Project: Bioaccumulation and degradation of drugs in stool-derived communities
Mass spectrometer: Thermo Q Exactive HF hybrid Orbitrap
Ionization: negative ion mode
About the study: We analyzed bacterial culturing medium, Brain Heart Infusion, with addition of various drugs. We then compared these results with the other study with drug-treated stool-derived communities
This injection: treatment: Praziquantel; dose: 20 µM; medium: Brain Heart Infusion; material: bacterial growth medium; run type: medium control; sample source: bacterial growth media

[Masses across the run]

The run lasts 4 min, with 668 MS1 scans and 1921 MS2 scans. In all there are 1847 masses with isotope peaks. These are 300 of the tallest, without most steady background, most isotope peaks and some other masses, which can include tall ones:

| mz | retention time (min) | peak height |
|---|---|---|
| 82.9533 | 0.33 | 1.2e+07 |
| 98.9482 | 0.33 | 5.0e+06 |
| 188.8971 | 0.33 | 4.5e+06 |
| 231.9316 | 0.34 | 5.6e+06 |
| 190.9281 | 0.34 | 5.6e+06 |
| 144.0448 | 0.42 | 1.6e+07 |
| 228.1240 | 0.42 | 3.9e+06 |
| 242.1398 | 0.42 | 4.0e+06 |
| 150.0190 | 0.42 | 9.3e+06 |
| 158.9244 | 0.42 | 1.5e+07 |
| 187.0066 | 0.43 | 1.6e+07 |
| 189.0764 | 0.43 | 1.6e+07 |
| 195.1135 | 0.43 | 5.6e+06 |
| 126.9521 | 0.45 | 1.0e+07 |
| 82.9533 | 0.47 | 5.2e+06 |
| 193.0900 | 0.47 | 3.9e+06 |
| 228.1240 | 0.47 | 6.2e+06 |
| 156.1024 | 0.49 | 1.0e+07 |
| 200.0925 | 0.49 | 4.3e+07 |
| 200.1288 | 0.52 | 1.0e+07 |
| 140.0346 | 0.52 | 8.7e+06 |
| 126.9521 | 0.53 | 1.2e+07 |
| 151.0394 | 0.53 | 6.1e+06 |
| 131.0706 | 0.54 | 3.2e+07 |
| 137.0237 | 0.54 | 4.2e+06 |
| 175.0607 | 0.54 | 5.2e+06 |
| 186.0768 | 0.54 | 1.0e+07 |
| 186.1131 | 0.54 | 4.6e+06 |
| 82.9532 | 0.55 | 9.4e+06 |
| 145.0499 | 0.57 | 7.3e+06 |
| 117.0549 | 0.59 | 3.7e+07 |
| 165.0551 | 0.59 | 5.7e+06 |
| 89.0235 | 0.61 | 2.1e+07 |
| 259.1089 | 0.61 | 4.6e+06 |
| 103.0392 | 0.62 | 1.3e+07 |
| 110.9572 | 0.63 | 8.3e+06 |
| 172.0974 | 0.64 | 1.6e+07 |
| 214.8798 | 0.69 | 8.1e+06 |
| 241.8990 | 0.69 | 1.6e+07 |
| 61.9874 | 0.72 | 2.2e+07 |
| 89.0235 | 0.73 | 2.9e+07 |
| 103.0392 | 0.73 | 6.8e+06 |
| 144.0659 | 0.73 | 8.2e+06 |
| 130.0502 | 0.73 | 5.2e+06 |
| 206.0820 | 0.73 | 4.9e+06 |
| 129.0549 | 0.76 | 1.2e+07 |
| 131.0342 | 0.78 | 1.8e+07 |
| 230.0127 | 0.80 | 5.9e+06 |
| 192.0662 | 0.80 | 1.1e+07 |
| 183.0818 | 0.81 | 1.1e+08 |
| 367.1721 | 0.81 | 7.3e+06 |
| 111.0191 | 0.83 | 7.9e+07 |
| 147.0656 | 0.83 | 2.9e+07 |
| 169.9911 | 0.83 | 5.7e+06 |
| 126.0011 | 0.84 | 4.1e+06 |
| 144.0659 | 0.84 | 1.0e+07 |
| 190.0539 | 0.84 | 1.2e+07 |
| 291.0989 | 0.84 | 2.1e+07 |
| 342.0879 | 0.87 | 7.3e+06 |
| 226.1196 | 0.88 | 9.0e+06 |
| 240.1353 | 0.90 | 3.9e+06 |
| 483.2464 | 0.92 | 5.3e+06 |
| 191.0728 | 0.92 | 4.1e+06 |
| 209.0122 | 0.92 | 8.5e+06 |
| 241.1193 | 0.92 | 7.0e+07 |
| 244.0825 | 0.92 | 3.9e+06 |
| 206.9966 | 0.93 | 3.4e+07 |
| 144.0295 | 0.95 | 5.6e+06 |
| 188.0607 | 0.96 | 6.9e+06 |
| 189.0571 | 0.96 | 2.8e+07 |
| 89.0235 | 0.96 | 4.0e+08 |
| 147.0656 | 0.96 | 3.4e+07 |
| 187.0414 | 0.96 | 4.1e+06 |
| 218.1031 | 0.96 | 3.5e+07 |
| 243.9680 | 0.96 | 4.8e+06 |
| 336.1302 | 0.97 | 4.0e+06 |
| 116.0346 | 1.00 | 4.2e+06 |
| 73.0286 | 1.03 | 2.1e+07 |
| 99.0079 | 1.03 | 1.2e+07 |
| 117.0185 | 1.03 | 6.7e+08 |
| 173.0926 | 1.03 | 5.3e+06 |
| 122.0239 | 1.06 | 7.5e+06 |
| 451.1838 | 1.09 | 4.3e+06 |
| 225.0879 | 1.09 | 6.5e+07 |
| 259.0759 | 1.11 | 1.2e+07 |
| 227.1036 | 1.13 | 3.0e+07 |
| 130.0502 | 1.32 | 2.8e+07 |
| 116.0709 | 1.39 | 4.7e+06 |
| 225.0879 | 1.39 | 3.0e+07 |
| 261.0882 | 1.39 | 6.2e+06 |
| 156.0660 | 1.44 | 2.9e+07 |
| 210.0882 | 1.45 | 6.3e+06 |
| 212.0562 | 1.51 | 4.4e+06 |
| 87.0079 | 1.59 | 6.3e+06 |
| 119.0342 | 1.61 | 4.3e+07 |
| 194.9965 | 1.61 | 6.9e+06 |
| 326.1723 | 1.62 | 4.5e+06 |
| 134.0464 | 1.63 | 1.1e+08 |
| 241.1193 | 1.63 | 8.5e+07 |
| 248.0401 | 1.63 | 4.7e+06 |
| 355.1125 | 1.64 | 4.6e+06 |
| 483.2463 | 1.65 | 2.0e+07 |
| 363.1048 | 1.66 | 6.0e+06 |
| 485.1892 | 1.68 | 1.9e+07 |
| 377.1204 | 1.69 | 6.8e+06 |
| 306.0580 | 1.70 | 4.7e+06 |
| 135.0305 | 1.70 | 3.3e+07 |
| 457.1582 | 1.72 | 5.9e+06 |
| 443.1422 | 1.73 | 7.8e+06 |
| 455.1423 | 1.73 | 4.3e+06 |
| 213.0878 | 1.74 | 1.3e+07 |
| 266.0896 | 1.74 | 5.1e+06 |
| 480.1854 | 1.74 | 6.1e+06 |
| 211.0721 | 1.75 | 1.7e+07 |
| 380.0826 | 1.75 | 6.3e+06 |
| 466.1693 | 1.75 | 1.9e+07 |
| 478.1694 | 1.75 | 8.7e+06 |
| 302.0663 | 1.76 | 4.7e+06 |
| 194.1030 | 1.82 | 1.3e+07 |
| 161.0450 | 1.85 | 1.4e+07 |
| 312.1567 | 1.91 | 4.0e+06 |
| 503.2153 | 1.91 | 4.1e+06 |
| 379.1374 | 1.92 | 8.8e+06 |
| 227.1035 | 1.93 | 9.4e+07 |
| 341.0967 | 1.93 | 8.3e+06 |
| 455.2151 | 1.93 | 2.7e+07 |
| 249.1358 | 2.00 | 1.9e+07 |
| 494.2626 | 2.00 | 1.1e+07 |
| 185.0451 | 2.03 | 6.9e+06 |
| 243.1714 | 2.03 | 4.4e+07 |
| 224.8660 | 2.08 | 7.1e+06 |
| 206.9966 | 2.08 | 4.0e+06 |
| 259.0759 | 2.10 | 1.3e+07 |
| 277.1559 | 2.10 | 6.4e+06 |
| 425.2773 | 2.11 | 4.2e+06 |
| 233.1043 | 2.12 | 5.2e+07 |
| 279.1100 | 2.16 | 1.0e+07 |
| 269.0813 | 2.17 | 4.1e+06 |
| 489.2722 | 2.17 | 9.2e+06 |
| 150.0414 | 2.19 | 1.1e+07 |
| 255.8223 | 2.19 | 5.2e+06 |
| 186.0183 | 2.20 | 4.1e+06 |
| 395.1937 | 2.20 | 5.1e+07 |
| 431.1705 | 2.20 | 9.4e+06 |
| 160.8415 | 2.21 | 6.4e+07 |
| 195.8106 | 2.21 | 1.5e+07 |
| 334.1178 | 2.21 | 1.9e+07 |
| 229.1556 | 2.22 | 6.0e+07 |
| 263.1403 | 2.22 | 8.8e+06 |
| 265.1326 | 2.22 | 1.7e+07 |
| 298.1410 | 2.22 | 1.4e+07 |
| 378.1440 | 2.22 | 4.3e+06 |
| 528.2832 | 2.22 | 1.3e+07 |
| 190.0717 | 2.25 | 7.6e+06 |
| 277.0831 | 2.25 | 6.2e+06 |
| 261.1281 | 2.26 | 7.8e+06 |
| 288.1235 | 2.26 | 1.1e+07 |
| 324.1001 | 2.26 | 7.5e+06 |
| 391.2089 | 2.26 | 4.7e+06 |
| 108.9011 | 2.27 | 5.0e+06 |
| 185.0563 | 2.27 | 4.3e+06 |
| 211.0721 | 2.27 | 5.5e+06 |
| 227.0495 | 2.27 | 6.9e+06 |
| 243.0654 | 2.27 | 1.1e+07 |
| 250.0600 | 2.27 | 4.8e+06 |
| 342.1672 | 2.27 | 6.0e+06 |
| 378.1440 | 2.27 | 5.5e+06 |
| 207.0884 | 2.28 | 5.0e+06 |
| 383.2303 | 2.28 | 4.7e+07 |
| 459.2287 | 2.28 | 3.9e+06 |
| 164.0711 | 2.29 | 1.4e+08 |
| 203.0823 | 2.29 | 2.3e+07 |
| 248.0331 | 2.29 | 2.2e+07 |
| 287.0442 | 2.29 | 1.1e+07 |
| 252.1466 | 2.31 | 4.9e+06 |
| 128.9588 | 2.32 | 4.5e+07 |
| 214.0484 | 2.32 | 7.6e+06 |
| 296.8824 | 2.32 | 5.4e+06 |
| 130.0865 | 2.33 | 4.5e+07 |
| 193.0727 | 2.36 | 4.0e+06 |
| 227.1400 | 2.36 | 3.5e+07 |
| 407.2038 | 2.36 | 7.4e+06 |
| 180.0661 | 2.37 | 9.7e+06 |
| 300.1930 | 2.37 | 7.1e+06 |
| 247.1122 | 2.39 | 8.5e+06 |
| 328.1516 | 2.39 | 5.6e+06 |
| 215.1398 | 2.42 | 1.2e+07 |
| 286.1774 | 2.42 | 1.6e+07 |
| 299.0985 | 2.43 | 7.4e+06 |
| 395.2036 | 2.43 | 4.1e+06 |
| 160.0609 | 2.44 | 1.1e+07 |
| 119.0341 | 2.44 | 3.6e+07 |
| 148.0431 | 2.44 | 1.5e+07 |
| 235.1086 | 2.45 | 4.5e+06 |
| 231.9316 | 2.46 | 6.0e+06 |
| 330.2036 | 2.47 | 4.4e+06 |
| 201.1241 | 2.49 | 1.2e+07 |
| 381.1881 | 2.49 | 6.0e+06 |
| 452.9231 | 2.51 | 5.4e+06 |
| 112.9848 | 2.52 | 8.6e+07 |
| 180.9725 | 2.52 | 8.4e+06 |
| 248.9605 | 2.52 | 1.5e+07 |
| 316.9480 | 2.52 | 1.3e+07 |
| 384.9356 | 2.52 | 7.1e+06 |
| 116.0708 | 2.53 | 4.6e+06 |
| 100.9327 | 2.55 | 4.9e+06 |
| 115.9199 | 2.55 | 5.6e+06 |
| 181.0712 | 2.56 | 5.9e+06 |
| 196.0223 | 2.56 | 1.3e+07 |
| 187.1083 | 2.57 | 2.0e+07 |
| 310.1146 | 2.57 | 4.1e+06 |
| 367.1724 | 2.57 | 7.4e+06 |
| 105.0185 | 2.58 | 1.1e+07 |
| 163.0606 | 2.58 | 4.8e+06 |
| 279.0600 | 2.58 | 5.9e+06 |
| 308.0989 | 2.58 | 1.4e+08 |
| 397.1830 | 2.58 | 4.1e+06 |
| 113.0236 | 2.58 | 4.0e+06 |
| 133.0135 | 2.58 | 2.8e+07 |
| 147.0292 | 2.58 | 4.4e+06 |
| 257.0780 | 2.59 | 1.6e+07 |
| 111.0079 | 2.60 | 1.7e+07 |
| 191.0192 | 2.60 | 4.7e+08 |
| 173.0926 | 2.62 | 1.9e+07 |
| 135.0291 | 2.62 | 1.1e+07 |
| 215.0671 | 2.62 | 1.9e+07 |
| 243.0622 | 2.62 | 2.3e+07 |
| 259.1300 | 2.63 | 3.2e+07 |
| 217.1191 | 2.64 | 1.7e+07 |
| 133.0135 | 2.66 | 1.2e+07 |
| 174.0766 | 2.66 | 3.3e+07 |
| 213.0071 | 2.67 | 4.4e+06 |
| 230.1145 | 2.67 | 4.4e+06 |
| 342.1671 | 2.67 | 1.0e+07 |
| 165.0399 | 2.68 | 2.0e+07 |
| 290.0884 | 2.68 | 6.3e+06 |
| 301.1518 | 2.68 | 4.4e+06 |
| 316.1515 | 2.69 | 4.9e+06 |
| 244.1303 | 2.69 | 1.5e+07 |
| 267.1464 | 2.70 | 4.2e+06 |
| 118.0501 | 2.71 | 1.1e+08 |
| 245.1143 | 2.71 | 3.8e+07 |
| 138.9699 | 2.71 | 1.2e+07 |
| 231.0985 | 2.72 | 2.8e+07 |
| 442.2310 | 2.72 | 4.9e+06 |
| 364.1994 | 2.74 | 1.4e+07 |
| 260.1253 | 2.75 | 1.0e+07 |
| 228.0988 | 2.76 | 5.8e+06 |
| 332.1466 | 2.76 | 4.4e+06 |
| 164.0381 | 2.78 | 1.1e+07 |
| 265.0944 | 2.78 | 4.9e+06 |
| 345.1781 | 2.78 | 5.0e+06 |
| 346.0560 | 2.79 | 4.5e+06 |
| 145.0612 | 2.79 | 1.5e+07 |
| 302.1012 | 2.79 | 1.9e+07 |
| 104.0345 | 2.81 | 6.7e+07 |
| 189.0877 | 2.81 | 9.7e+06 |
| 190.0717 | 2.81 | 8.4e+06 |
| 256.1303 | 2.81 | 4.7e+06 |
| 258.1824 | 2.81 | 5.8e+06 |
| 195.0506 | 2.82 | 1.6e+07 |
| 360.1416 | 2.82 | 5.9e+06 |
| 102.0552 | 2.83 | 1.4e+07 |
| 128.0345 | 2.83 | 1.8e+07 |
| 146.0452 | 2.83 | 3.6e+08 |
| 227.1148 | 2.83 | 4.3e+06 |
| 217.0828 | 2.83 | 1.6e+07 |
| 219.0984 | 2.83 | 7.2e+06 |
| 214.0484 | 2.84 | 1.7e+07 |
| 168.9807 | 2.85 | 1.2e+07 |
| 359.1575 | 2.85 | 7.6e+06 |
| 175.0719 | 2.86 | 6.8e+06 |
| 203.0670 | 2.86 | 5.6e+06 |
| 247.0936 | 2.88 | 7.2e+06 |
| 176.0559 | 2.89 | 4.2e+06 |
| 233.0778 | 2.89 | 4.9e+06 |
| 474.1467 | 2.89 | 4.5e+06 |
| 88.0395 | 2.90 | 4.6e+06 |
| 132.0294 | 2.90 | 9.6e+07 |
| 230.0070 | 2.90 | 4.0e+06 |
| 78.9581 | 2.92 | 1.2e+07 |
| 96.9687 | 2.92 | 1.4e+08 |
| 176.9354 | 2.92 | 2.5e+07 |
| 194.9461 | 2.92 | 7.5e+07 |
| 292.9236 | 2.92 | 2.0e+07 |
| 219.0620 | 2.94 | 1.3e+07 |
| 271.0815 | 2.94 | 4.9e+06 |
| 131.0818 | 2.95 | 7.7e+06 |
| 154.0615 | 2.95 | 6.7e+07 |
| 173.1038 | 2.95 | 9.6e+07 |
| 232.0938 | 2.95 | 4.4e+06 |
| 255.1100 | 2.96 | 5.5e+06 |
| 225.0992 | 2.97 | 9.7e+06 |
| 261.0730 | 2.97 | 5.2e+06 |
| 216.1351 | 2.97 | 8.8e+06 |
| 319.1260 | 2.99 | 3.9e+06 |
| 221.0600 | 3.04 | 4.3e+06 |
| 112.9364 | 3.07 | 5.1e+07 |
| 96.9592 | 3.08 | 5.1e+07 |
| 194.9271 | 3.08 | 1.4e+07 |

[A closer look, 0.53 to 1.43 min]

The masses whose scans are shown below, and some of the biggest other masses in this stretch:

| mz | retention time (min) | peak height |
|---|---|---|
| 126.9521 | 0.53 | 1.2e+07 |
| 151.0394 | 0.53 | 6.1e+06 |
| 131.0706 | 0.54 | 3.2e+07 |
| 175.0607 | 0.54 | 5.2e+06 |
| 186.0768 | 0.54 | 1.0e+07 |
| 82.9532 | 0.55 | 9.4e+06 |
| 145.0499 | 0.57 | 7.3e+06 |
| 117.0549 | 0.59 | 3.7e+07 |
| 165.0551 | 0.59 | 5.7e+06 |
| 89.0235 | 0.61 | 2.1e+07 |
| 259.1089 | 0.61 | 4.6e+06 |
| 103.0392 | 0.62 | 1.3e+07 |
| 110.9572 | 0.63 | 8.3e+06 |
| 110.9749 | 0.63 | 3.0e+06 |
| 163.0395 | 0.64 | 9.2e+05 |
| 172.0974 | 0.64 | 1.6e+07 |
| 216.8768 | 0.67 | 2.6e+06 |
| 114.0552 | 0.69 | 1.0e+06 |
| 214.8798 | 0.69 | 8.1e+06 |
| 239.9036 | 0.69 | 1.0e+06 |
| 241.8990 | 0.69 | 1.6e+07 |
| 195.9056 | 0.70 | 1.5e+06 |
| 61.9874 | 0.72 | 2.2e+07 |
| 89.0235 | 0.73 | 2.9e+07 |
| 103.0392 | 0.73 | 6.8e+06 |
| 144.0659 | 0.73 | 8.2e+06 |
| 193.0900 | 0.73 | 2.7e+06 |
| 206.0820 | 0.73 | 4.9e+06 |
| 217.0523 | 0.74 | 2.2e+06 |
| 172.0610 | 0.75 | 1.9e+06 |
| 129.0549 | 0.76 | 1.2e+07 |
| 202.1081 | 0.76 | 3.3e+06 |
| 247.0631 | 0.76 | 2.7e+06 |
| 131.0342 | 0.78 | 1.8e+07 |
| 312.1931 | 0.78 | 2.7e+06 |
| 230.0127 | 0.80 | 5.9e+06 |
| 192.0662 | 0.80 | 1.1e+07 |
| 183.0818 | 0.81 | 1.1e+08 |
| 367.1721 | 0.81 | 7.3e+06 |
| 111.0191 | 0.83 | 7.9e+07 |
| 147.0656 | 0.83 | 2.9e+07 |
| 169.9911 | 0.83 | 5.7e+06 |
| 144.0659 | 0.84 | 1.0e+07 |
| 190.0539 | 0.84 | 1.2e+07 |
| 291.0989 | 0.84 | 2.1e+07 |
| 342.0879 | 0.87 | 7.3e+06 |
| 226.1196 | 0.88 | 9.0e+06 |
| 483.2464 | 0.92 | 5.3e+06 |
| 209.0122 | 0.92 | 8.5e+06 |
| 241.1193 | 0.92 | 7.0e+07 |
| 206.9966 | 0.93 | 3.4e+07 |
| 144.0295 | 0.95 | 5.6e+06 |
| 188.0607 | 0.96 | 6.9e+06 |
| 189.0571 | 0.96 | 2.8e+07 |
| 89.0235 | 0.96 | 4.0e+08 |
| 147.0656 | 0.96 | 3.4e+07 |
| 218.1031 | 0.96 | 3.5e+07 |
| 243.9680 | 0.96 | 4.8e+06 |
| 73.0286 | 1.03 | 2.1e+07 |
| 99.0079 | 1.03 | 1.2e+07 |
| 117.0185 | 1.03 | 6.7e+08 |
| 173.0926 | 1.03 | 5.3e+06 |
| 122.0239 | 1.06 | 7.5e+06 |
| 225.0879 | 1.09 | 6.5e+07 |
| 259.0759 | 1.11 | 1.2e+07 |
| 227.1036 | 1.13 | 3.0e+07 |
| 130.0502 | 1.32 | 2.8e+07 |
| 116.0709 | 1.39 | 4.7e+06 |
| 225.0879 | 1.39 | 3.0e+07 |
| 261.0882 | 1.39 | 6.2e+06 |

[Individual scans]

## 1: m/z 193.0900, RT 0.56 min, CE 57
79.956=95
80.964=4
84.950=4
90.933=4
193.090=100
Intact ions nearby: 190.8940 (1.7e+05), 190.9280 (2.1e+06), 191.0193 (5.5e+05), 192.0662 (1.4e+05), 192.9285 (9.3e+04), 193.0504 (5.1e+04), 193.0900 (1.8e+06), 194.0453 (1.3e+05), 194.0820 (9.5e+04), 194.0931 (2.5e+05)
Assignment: [M-H]- of C8H18O3S; best candidate, uncertain: octane-1-sulfonic acid, CCCCCCCCS(=O)(=O)O. Estimated probability 0.52.
Ranked candidates for C8H18O3S [M-H]-: octane-1-sulfonic acid, CCCCCCCCS(=O)(=O)O: 52%; not listed: 48%
Annotated peaks: 193.090: precursor; 80.964: HO3S-

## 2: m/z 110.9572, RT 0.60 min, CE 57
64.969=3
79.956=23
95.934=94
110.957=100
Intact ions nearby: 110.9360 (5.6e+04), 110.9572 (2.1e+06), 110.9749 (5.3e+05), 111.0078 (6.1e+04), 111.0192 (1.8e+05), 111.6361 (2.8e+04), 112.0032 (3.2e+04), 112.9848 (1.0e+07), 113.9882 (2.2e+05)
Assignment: [M-H]- of CH4O2S2; best candidate, uncertain: (sulfanylsulfonyl)methane, CS(=O)(=O)S. Estimated probability 0.53. Class: Sulfonyls.
Ranked candidates for CH4O2S2 [M-H]-: (sulfanylsulfonyl)methane, CS(=O)(=O)S: 53%; sulfinosulfanylmethane, CSS(=O)O: 14%; not listed: 33%

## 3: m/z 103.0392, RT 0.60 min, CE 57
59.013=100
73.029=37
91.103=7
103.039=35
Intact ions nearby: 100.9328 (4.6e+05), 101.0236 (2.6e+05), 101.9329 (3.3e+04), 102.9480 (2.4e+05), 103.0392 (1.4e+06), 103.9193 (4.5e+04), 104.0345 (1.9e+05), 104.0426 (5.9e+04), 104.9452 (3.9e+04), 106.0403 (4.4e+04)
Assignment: Composition C4H7O3-; not identified further. This scan alone may not settle the call. Estimated probability 0.97.
Annotated peaks: 103.039: precursor; 73.029: C3H5O2- loss of CH2O; 59.013: C2H3O2- loss of C2H4O

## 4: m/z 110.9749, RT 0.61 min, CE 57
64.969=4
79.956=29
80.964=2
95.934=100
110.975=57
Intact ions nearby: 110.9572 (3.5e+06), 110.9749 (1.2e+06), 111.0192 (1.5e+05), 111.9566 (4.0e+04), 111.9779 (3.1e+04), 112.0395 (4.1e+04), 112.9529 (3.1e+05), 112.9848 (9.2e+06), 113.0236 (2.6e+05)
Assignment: Reads as inorganic or metal-containing ion. Estimated probability 0.80. The spectrum may be mixed.

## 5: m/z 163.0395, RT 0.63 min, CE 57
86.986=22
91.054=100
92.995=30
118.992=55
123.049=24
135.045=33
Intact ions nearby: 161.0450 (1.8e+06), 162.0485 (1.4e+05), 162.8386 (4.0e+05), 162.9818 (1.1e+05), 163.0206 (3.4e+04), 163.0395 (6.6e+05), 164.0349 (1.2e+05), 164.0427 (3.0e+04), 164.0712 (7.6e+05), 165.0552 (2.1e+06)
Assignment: Composition C9H7O3-; not identified further. Estimated probability 0.92.
Annotated peaks: 135.045: C8H7O2- loss of CO; 91.054: C7H7- loss of C2O3

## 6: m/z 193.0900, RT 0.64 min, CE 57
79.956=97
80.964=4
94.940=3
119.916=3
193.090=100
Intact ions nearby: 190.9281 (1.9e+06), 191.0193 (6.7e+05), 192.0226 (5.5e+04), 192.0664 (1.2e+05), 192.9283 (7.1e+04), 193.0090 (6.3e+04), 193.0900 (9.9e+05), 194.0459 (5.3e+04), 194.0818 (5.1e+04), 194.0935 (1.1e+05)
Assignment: Ion formula probably C8H17O3S-. Estimated probability 0.54.
Annotated peaks: 193.090: precursor; 80.964: HO3S-

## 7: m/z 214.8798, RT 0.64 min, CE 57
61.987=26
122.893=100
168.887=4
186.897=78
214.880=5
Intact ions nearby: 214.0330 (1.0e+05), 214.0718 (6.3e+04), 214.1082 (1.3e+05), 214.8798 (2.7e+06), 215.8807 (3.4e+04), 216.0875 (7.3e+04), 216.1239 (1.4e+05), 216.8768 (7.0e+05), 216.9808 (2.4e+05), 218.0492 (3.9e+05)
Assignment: Reads as inorganic or metal-containing ion. Estimated probability 0.80.

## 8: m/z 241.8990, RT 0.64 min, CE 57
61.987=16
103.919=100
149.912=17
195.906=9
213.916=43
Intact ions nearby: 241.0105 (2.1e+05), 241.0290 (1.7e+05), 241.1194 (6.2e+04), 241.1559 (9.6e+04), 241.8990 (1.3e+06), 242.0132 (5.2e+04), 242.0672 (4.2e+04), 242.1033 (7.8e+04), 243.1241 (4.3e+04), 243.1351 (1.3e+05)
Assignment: Reads as inorganic or metal-containing ion. Estimated probability 0.80.

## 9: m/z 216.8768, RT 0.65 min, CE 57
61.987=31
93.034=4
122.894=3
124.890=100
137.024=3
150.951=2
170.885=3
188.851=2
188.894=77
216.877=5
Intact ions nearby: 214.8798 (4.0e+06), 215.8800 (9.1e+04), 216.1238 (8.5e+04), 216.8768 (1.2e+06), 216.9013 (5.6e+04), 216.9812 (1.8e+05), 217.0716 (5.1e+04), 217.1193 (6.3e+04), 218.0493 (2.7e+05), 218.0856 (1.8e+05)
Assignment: Reads as inorganic or metal-containing ion. Estimated probability 0.80.

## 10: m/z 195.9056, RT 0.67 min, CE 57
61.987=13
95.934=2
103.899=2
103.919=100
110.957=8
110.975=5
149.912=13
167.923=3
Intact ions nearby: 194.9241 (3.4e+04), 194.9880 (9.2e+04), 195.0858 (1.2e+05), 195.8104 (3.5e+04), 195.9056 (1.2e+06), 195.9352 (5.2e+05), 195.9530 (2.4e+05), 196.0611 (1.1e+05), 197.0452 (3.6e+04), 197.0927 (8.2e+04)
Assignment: Reads as inorganic or metal-containing ion. Estimated probability 0.80.

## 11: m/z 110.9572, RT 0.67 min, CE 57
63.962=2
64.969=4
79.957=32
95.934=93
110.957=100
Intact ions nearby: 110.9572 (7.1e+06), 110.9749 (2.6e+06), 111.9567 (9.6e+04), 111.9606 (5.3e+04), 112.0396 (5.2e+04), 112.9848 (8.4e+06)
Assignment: [M-H]- of CH4O2S2; best candidate, uncertain: (sulfanylsulfonyl)methane, CS(=O)(=O)S. Estimated probability 0.53.
Ranked candidates for CH4O2S2 [M-H]-: (sulfanylsulfonyl)methane, CS(=O)(=O)S: 53%; sulfinosulfanylmethane, CSS(=O)O: 14%; not listed: 33%
Annotated peaks: 110.957: precursor; 64.969: HO2S- loss of CH2S

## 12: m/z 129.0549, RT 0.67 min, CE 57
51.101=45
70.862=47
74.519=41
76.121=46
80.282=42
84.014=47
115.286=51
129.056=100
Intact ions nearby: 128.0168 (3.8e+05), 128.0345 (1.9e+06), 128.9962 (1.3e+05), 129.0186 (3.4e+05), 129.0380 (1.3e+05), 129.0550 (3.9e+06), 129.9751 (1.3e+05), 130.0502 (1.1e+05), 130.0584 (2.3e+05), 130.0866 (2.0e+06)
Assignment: Ion formula probably C6H9O3-. This scan alone may not settle the call. Much of the strong signal is not assigned to this ion.

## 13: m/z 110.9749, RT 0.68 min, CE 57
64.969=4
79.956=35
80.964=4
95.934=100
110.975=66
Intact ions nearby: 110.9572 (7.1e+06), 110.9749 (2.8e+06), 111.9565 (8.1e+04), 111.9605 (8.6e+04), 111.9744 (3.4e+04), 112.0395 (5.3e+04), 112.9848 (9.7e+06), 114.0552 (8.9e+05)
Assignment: Reads as inorganic or metal-containing ion. Estimated probability 0.80. The spectrum may be mixed.

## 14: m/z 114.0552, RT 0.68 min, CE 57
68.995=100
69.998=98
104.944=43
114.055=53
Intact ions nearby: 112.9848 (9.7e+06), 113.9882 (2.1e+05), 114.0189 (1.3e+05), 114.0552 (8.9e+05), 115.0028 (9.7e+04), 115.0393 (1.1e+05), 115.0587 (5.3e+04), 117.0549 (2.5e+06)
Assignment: Ion formula probably C5H8NO2-. Much of the strong signal is not assigned to this ion.

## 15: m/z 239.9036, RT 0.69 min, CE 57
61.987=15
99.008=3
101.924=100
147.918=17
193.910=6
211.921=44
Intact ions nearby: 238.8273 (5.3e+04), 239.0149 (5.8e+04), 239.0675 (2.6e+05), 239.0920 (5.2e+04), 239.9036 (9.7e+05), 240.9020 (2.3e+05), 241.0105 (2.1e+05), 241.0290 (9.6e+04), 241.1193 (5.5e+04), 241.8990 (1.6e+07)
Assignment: Reads as inorganic or metal-containing ion. Estimated probability 0.80.

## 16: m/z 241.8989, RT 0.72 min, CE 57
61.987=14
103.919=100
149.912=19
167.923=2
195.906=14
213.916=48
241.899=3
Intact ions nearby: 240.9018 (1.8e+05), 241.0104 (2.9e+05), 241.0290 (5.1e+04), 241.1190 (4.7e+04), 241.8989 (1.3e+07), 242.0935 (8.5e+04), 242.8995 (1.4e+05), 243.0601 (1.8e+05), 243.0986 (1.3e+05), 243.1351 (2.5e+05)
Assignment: Reads as inorganic or metal-containing ion. Estimated probability 0.80.

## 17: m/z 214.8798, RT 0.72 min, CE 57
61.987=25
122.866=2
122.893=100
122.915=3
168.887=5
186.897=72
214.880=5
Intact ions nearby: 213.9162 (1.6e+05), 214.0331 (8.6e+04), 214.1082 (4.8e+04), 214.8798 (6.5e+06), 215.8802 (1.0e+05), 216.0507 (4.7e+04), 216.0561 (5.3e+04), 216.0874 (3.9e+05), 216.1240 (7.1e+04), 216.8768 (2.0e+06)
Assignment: Reads as inorganic or metal-containing ion. Estimated probability 0.80.

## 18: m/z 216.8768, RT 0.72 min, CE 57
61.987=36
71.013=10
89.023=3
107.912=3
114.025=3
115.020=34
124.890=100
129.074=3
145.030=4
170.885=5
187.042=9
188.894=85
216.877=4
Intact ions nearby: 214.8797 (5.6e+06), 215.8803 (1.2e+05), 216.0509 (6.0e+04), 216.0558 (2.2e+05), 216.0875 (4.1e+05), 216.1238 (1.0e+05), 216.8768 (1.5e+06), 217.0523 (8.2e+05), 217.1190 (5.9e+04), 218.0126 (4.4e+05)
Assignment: Reads as inorganic or metal-containing ion. Estimated probability 0.80.

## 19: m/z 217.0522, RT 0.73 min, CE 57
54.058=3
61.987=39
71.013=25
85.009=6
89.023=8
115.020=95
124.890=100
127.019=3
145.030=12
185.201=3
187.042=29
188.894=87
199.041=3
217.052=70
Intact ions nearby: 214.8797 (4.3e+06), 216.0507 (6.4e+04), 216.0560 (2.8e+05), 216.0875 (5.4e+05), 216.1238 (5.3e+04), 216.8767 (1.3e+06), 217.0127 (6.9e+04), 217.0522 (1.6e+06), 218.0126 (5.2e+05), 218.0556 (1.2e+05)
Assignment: Mass differences fit CH2O to 187.042. By mass alone: 89.023 C3H5O3-, 71.013 C3H3O2-.

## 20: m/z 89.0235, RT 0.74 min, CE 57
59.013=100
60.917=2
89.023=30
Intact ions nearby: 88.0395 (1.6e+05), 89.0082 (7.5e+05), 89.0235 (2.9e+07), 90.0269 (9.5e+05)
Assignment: Ion formula probably C3H5O3-. May be an in-source fragment. Estimated probability 0.76.
Annotated peaks: 89.023: precursor; 59.013: C2H3O2- loss of CH2O

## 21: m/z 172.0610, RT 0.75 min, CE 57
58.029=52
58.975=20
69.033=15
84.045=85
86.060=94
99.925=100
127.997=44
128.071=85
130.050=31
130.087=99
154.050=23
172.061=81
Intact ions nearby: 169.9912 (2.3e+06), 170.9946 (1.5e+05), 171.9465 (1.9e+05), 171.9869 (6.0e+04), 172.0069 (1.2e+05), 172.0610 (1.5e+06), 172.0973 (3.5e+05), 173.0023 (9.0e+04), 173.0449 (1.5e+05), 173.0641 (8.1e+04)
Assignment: C7H10NO4-; most likely C7H11NO4 as [M-H]-. No structure assigned. Estimated probability 0.97.
Ranked candidates for C7H11NO4 [M-H]-: 2-acetamido-5-oxopentanoic acid, CC(=O)NC(CCC=O)C(=O)O: 19%; CC(=O)C(=O)NCCCC(=O)O (in silico): 5%; not listed: 76%
Annotated peaks: 172.061: precursor; 154.050: C7H8NO3- loss of H2O; 130.050: C5H8NO3- loss of C2H2O; 128.071: C6H10NO2- loss of CO2; 127.997: C4H2NO4- loss of C3H8; 86.060: C4H8NO- loss of C3H2O3; 84.045: C4H6NO- loss of C3H4O3; 69.033: C4H5O-; 58.029: C2H4NO-

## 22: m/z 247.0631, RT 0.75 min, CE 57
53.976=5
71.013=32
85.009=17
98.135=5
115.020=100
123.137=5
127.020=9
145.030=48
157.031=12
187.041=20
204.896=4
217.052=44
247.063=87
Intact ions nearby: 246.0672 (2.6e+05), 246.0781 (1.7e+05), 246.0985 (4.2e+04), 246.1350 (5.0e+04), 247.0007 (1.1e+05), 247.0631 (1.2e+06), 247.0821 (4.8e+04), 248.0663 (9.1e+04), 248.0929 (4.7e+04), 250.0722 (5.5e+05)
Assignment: Mass differences fit CH2O to 217.052, C2H4O2 to 187.041, C5H8O4 to 115.020, C6H10O5 to 85.009. By mass alone: 71.013 C3H3O2-.

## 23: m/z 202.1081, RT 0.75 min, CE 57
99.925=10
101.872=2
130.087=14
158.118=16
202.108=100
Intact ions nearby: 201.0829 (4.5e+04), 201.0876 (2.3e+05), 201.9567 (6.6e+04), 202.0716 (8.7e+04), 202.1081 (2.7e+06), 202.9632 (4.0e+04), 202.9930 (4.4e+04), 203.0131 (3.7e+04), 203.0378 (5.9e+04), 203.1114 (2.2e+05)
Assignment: C9H16NO4-; most likely C9H17NO4 as [M-H]-. No structure assigned. Estimated probability 0.90. Class: Carboxylic acids and derivatives.
Annotated peaks: 202.108: precursor; 158.118: C8H16NO2- loss of CO2; 130.087: C6H12NO2- loss of C3H4O2

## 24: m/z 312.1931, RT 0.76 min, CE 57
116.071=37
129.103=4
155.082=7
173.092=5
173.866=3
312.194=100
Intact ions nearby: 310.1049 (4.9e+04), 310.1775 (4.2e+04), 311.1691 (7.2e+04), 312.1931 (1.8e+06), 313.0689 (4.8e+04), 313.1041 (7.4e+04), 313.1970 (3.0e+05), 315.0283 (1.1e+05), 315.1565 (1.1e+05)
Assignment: Ion formula probably C15H26N3O4-. Estimated probability 0.80. Class: Carboxylic acids and derivatives.
Ranked candidates for C15H27N3O4 [M-H]-: CC(C)C(NC(=O)CCCCCC1NC(=O)NC1C)C(=O)O (in silico): 8%; Pro-Val-Val, CC(C)C(NC(=O)C(NC(=O)C1CCCN1)C(C)C)C(=O)O: 6%; Val-Pro-Val, CC(C)C(N)C(=O)N1CCCC1C(=O)NC(C(=O)O)C(C)C: 5%; not listed: 81%
Annotated peaks: 312.194: precursor; 173.092: C7H13N2O3-; 155.082: C7H11N2O2-; 129.103: C6H13N2O-; 116.071: C5H10NO2-

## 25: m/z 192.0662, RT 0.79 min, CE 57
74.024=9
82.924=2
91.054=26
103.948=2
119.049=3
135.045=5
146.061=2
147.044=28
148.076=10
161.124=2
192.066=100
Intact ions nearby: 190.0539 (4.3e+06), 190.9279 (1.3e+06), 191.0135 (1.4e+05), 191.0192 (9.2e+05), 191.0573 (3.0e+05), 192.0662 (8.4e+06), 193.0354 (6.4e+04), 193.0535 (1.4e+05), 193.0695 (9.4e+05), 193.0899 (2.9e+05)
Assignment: Composition C10H10NO3-; not identified further. Estimated probability 1.00.
Annotated peaks: 192.066: precursor; 148.076: C9H10NO- loss of CO2; 147.044: C9H7O2- loss of CH3NO; 146.061: C9H8NO- loss of CH2O2; 135.045: C8H7O2- loss of C2H3NO; 119.049: C8H7O- loss of C2H3NO2; 91.054: C7H7-; 74.024: C2H4NO2-

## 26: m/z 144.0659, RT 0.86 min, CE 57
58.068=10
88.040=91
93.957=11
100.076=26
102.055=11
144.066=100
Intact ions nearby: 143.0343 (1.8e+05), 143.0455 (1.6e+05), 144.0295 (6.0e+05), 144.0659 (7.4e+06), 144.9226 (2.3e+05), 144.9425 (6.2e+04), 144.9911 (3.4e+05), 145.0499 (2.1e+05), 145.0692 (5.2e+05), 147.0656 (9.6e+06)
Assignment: C6H10NO3-; most likely C6H11NO3 as [M-H]-. No structure assigned. Estimated probability 0.98.
Ranked candidates for C6H11NO3 [M-H]-: N-Propionylalanine, CCC(=O)NC(C)C(=O)O: 43%; 4-acetamidobutanoate, CC(=O)NCCCC(=O)O: 3%; not listed: 54%
Annotated peaks: 144.066: precursor; 102.055: C4H8NO2- loss of C2H2O; 100.076: C5H10NO- loss of CO2; 88.040: C3H6NO2- loss of C3H4O

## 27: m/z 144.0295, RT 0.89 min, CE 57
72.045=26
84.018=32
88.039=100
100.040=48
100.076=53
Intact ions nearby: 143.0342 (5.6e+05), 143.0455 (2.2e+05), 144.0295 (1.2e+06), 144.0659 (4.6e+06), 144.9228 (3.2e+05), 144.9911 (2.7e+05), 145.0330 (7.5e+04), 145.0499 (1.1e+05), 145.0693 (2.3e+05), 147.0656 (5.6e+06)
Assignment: Composition C5H6NO4-; not identified further. Estimated probability 0.92.
Annotated peaks: 100.040: C4H6NO2- loss of CO2; 88.039: C3H6NO2- loss of C2O2; 72.045: C3H6NO- loss of C2O3

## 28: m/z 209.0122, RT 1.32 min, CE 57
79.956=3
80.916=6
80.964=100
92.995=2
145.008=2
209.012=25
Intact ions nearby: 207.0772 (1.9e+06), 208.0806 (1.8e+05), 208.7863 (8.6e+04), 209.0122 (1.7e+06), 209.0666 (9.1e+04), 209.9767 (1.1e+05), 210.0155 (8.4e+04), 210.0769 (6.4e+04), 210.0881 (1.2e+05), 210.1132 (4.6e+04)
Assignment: Composition C6H9O6S-; not identified further. Estimated probability 1.00.
Annotated peaks: 209.012: precursor; 80.964: HO3S-

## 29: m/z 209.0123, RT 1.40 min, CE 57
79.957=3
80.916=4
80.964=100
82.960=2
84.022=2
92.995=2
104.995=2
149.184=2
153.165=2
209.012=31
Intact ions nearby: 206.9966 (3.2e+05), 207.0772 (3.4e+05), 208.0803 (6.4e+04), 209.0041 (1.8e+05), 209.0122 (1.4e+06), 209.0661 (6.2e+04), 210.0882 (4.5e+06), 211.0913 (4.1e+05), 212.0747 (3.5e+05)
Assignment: C6H9O6S-; most likely C6H10O6S as [M-H]-. No structure assigned. Estimated probability 0.98.
Ranked candidates for C6H10O6S [M-H]-: CCOC(=O)C(=O)CCS(=O)(=O)O (in silico): 8%; 1-methoxy-1,4-dioxopentane-3-sulfonic acid, COC(=O)CC(C(C)=O)S(=O)(=O)O: 3%; not listed: 89%
Annotated peaks: 209.012: precursor; 80.964: HO3S-

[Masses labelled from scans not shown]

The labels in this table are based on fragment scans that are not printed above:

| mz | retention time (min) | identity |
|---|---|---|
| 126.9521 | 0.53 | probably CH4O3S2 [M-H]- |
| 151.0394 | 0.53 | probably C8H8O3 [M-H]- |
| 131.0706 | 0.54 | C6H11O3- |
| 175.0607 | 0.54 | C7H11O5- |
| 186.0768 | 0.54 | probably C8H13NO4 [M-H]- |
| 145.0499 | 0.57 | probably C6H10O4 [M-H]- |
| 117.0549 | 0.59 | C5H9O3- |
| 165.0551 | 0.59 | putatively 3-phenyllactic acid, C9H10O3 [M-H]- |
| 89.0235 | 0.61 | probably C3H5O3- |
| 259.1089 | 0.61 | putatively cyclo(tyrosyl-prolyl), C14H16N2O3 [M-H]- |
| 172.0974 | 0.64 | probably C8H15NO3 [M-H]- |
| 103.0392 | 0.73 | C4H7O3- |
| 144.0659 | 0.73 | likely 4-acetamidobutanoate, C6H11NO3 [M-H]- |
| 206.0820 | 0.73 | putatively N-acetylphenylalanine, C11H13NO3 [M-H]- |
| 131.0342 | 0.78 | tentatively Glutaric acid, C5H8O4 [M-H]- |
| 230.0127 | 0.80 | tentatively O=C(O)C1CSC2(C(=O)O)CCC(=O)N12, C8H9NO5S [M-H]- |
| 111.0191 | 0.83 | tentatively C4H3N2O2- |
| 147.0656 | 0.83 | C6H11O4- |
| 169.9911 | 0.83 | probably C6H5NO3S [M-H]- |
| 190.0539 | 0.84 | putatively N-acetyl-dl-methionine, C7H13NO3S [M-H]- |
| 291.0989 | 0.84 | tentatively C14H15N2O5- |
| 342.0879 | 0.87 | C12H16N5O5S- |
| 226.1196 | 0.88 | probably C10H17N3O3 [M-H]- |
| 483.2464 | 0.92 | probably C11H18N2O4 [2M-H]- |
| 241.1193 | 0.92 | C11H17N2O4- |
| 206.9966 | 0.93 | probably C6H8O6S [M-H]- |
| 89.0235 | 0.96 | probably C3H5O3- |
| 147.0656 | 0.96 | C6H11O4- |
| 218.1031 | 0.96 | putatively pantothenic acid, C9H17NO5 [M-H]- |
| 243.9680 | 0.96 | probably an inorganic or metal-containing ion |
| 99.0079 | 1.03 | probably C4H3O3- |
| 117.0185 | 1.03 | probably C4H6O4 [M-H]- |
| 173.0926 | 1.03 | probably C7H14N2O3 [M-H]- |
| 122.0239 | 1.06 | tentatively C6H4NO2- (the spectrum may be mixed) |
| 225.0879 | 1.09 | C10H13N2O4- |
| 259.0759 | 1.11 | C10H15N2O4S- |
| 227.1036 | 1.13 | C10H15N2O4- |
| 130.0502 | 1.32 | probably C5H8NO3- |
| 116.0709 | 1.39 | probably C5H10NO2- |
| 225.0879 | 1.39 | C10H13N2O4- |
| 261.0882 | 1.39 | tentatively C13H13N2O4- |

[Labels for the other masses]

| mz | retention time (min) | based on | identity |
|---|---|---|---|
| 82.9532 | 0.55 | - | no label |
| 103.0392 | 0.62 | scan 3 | probably C4H7O3- |
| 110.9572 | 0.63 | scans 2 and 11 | tentatively (sulfanylsulfonyl)methane, CH4O2S2 [M-H]- |
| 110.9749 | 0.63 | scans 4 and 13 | probably an inorganic or metal-containing ion |
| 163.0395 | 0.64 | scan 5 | C9H7O3- |
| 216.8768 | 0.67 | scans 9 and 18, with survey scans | probably an isotope peak of 214.8798 |
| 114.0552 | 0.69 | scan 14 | tentatively C5H8NO2- (the spectrum may be mixed) |
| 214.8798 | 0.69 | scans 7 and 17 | probably an inorganic or metal-containing ion |
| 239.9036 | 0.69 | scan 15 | probably an inorganic or metal-containing ion |
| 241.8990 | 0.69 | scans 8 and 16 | probably an inorganic or metal-containing ion |
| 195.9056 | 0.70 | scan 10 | probably an inorganic or metal-containing ion |
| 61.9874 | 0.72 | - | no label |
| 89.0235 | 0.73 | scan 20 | tentatively C3H5O3- |
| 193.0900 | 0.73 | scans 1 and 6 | tentatively octane-1-sulfonic acid, C8H18O3S [M-H]-, usually a lab contaminant |
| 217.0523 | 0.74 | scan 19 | no label |
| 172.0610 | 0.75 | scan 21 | probably C7H11NO4 [M-H]- |
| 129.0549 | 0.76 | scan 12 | tentatively C6H9O3- (the spectrum may be mixed) |
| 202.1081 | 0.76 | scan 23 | probably C9H17NO4 [M-H]- |
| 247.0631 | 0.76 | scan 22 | no label |
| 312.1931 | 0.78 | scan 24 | tentatively C15H26N3O4- |
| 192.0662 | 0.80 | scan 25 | C10H10NO3- |
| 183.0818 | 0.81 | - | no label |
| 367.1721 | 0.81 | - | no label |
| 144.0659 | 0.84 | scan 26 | probably C6H11NO3 [M-H]- |
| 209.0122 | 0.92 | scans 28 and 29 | probably C6H10O6S [M-H]- |
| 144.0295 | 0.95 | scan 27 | C5H6NO4- |
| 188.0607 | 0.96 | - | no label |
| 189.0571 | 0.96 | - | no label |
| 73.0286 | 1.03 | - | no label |